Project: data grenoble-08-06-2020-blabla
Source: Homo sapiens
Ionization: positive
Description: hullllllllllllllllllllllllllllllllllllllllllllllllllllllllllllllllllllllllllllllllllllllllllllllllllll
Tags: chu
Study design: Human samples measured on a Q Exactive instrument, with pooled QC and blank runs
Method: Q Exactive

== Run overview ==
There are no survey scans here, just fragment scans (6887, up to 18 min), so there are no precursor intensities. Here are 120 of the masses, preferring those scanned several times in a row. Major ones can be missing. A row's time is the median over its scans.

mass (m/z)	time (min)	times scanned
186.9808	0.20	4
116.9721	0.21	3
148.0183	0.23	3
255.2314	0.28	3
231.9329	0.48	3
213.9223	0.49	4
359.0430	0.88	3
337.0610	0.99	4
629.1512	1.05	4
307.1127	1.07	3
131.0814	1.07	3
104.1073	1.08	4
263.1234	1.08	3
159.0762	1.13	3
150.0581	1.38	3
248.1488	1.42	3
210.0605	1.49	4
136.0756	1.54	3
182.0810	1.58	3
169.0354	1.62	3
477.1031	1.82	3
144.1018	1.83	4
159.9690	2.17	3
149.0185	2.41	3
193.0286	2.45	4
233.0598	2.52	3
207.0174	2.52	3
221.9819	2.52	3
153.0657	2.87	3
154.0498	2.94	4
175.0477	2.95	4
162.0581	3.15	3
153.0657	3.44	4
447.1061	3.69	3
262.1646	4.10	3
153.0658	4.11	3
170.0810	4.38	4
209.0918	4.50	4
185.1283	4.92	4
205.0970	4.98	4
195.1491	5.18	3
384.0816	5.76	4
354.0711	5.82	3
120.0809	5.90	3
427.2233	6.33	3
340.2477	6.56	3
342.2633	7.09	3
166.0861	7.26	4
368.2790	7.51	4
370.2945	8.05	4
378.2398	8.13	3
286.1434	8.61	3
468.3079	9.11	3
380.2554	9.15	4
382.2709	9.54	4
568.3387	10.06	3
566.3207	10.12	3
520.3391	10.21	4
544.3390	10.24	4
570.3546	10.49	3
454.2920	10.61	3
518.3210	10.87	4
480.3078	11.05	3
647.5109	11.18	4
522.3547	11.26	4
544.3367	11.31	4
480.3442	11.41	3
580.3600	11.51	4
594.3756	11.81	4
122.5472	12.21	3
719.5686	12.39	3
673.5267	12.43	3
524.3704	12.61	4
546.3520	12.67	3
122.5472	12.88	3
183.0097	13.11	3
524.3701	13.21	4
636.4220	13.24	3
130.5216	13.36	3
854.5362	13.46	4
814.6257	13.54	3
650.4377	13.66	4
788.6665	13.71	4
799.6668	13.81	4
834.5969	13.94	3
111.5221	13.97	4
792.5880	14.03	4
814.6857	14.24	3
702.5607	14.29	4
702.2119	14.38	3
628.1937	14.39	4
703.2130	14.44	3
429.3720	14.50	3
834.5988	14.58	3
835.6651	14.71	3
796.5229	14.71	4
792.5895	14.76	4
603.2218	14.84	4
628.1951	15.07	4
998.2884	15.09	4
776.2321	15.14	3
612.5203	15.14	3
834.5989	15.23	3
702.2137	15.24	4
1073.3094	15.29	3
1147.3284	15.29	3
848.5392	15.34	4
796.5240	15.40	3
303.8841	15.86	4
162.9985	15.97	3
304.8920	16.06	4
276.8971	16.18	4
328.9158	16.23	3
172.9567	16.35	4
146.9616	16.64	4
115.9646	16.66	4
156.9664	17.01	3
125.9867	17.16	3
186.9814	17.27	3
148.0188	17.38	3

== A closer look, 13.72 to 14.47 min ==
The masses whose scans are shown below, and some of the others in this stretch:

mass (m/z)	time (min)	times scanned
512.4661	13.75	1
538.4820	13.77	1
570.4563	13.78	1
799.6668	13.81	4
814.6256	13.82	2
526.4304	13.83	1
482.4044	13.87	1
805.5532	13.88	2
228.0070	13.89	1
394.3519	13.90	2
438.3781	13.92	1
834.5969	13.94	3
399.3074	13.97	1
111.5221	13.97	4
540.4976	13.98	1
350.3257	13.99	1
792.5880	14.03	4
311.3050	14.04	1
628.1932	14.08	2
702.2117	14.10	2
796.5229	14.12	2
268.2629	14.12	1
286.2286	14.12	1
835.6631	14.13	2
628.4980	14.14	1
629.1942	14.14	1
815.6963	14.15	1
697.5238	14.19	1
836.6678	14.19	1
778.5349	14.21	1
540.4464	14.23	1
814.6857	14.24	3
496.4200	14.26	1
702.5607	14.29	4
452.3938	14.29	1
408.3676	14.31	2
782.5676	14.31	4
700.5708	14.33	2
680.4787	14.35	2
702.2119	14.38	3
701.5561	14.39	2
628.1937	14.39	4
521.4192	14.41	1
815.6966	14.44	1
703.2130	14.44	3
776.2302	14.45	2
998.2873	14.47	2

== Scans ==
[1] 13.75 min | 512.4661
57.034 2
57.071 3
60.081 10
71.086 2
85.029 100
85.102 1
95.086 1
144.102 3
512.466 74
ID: The ion is C31H62NO4+. Estimated probability 1.00. Likely class: Fatty Acyls.
Peak formulas, by exact mass:
  512.466 = C31H62NO4+ (precursor)
  85.029 = C4H5O2+
  60.081 = C3H10N+

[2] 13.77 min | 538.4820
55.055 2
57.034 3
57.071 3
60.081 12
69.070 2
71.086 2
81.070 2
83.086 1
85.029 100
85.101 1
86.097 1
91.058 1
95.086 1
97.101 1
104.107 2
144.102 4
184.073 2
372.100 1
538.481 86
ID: The ion is C33H64NO4+. Estimated probability 0.98. Likely class: Fatty Acyls.
Peak formulas, by exact mass:
  538.481 = C33H64NO4+ (precursor)
  85.029 = C4H5O2+
  60.081 = C3H10N+

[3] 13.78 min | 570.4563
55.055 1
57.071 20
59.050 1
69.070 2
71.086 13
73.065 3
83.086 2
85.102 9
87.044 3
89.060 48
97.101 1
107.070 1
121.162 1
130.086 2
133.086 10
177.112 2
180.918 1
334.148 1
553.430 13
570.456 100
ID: Tentatively CCCCCCCCCCCCCOCCOCCOCCOCCOCCOCCOCCOCCO or a related isomer (C29H60O9, [M+NH4]+). Estimated probability 0.52. Likely class: Organooxygen compounds.
Ranked candidates for C29H60O9 [M+NH4]+:
  CCCCCCCCCCCCCOCCOCCOCCOCCOCCOCCOCCOCCO (0.41)
  CC(C)CCCCCCCCCCOCCOCCOCCOCCOCCOCCOCCOCCO (0.10)
  other (0.49)
Peak formulas, by exact mass:
  570.456 = C29H64NO9+ (precursor)
  177.112 = C8H17O4+
  133.086 = C6H13O3+
  89.060 = C4H9O2+
  87.044 = C4H7O2+
  85.102 = C6H13+
  73.065 = C4H9O+
  71.086 = C5H11+
  57.071 = C4H9+

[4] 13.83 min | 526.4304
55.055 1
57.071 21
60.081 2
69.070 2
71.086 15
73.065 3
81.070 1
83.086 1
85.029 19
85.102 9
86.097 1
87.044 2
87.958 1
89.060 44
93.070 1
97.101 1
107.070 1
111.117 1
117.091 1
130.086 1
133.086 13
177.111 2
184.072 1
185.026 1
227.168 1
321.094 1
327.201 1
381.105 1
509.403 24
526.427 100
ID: No confident formula. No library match.

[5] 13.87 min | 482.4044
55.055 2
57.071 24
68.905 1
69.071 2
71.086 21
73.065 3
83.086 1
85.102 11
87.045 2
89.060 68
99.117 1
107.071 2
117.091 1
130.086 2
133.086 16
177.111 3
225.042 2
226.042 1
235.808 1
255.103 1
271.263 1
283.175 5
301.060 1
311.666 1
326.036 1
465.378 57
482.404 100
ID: Likely formula C25H52O7 ([M+NH4]+, ion C25H56NO7+). Estimated probability 0.82. Likely class: Organooxygen compounds. This scan alone may not settle the call.
Ranked candidates for C25H52O7 [M+NH4]+:
  CCCCCCCCCCOCC(C)OCC(C)OCC(C)OCCOCCOCCO (in silico) (0.17)
  CCCCCCCCCCCCCOCCOCCOCCOCCOCCOCCO (0.03)
  other (0.80)
Peak formulas, by exact mass:
  482.404 = C25H56NO7+ (precursor)
  283.175 = C12H27O7+
  85.102 = C6H13+
  73.065 = C4H9O+
  71.086 = C5H11+
  57.071 = C4H9+

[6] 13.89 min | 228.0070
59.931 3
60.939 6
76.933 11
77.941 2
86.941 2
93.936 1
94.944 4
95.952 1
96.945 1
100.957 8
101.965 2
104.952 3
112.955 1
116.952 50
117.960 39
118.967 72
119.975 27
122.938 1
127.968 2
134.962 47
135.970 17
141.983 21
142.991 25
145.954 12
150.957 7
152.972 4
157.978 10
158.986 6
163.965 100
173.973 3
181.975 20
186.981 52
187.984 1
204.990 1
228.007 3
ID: Likely inorganic or metal-containing ion. Estimated probability 0.80.

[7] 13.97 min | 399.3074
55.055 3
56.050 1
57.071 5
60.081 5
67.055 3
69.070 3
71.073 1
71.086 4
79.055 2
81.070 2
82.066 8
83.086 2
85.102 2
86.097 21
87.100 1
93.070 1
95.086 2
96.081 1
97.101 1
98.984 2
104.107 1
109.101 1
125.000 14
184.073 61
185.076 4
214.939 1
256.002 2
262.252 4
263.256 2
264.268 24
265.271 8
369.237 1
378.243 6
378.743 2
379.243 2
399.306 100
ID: No confident formula. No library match.

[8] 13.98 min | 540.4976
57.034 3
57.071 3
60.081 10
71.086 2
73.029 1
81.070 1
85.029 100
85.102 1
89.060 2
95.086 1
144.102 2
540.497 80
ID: [M+H]+ of CAR 26:0, C33H65NO4 (rule-based lipid annotation).
Peak formulas, by exact mass:
  540.497 = C33H66NO4+ (precursor)
  85.029 = C4H5O2+
  60.081 = C3H10N+

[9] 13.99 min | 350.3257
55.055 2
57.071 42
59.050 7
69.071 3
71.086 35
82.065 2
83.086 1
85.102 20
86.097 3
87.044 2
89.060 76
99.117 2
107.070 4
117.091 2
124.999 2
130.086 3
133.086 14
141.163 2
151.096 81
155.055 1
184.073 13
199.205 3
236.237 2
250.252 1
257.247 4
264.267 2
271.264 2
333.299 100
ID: The ion is C19H44NO4+. Estimated probability 1.00. Likely class: Organooxygen compounds.
Peak formulas, by exact mass:
  151.096 = C6H15O4+
  85.102 = C6H13+
  71.086 = C5H11+
  59.050 = C3H7O+
  57.071 = C4H9+

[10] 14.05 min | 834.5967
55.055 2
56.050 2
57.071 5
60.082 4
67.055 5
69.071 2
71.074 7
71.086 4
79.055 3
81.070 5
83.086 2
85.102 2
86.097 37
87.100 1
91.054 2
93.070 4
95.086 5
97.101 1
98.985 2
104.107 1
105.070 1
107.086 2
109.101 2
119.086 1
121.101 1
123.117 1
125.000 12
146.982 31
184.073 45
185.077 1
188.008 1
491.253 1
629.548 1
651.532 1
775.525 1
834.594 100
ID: No confident formula. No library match.

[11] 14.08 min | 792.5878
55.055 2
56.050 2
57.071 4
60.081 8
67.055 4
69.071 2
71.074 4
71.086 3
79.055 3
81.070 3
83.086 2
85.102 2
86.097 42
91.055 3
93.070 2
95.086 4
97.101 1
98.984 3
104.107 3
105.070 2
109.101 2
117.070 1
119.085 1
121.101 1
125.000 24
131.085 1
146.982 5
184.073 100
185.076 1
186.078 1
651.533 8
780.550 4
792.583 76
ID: No confident formula. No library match.

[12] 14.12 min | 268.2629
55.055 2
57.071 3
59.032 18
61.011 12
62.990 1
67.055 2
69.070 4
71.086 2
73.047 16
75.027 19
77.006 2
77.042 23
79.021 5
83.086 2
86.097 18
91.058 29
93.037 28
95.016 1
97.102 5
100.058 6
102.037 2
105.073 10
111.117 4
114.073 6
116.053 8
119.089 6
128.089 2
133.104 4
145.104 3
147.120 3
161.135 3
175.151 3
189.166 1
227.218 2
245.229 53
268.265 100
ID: No confident formula. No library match.

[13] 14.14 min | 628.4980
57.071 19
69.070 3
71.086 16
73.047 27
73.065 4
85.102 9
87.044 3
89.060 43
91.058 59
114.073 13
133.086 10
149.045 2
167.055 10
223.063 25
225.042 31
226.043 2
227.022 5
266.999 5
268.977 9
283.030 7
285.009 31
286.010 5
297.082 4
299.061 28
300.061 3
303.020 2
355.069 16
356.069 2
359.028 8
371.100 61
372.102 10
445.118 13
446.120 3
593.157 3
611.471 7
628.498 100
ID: The ion is C32H70NO10+. This scan alone may not settle the call.

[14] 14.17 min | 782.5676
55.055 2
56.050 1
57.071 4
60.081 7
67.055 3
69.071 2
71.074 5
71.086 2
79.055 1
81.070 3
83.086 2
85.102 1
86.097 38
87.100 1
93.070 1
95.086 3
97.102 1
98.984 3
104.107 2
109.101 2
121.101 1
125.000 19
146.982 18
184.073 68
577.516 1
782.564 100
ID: No confident formula. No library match.

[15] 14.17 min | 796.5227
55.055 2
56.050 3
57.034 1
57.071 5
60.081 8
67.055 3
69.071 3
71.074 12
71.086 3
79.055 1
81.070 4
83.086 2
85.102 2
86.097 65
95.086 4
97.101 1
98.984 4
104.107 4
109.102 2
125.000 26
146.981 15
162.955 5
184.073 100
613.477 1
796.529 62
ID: Tentatively the lipid PC 34:2 (C42H80NO8P, [M+K]+). Another ion of the same compound would help confirm this. Estimated probability 0.59.
Peak formulas, by exact mass:
  796.529 = C42H80KNO8P+ (precursor)
  162.955 = C2H5KO4P+
  95.086 = C7H11+
  86.097 = C5H12N+
  81.070 = C6H9+
  60.081 = C3H10N+
  57.071 = C4H9+

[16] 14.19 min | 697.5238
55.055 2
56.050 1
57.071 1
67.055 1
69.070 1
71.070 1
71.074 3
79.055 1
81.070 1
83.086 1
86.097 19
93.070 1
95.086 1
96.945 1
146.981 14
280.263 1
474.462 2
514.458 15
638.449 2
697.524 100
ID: Likely the lipid SM 32:1;O2 (C37H75N2O6P, [M+Na]+). Estimated probability 0.74.
Peak formulas, by exact mass:
  697.524 = C37H75N2NaO6P+ (precursor)
  280.263 = C16H35NNaO+
  146.981 = C2H5NaO4P+
  93.070 = C7H9+
  86.097 = C5H12N+
  83.086 = C6H11+
  79.055 = C6H7+
  69.070 = C5H9+
  67.055 = C5H7+
  56.050 = C3H6N+
  55.055 = C4H7+

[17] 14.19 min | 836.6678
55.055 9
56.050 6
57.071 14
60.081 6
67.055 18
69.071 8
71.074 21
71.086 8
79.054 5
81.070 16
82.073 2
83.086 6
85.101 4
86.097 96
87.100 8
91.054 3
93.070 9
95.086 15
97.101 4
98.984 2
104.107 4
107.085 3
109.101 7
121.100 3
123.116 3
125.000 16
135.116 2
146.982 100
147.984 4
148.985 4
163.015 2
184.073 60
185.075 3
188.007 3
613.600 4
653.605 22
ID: No confident formula. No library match.

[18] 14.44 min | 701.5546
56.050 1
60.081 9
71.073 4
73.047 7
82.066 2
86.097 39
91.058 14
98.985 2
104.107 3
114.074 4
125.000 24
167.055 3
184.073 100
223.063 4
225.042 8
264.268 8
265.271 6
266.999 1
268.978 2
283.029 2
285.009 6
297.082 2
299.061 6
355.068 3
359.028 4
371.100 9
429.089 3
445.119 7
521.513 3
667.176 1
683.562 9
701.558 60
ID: [M+H]+ of SM 34:2;O2, C39H77N2O6P. Estimated probability 0.93.
Peak formulas, by exact mass:
  701.558 = C39H78N2O6P+ (precursor)
  225.042 = C9H10N2O3P+
  184.073 = C5H15NO4P+
  125.000 = C2H6O4P+
  86.097 = C5H12N+
  60.081 = C3H10N+

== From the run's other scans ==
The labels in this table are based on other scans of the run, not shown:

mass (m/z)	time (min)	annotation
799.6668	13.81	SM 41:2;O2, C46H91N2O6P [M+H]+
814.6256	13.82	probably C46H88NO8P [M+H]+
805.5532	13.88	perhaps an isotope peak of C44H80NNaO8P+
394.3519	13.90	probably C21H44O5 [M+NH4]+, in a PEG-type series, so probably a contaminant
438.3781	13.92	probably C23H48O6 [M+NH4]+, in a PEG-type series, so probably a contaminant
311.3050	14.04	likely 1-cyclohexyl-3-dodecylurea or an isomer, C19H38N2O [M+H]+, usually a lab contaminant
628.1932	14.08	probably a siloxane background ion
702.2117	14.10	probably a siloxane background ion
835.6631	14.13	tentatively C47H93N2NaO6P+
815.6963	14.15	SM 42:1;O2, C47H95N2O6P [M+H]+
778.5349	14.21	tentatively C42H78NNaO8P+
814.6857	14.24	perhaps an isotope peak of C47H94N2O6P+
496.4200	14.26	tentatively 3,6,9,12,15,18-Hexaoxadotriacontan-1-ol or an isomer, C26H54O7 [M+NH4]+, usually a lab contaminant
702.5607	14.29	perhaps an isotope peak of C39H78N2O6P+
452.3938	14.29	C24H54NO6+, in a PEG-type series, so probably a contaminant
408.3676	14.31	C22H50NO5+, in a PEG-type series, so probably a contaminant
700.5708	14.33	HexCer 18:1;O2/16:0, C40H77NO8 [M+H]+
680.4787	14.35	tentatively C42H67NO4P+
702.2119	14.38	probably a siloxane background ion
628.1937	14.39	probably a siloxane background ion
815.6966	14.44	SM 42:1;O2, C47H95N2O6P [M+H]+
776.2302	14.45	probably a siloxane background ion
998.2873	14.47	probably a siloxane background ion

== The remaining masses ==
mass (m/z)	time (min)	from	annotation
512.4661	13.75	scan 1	C31H62NO4+
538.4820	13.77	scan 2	C33H64NO4+
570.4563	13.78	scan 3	tentatively CCCCCCCCCCCCCOCCOCCOCCOCCOCCOCCOCCOCCO or an isomer, C29H60O9 [M+NH4]+, usually a lab contaminant
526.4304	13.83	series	likely a PEG-type polymer or detergent, one of a series 44.026 Da apart in neutral mass
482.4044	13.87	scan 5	probably C25H52O7 [M+NH4]+, in a PEG-type series, so probably a contaminant
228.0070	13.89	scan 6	probably an inorganic or metal-containing ion
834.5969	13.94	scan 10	unlabelled
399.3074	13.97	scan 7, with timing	probably [M+Na]+ of the molecule that gives 394.3519 (C21H44O5), in a PEG-type series, so probably a contaminant
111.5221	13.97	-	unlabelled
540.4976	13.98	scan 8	CAR 26:0, C33H65NO4 [M+H]+
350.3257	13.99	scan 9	C19H44NO4+, in a PEG-type series, so probably a contaminant
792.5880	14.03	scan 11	unlabelled
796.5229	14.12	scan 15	tentatively PC 34:2, C42H80NO8P [M+K]+
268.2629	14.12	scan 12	unlabelled
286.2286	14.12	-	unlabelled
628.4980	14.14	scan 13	probably C32H70NO10+
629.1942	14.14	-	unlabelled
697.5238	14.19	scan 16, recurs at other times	likely SM 32:1;O2, C37H75N2O6P [M+Na]+ (perhaps background, or a peak's tail)
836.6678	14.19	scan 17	unlabelled
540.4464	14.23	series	likely a PEG-type polymer or detergent, one of a series 44.026 Da apart in neutral mass
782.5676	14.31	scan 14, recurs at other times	unlabelled (perhaps background, or a peak's tail)
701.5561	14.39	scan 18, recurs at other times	SM 34:2;O2, C39H77N2O6P [M+H]+ (perhaps background, or a peak's tail)
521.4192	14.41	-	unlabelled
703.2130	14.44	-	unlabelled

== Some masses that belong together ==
- At 13.90 min, 2 masses probably come from one molecule, C21H44O5, in a PEG-type series, so probably a contaminant: 394.3519 [M+NH4]+ and 399.3074 [M+Na]+.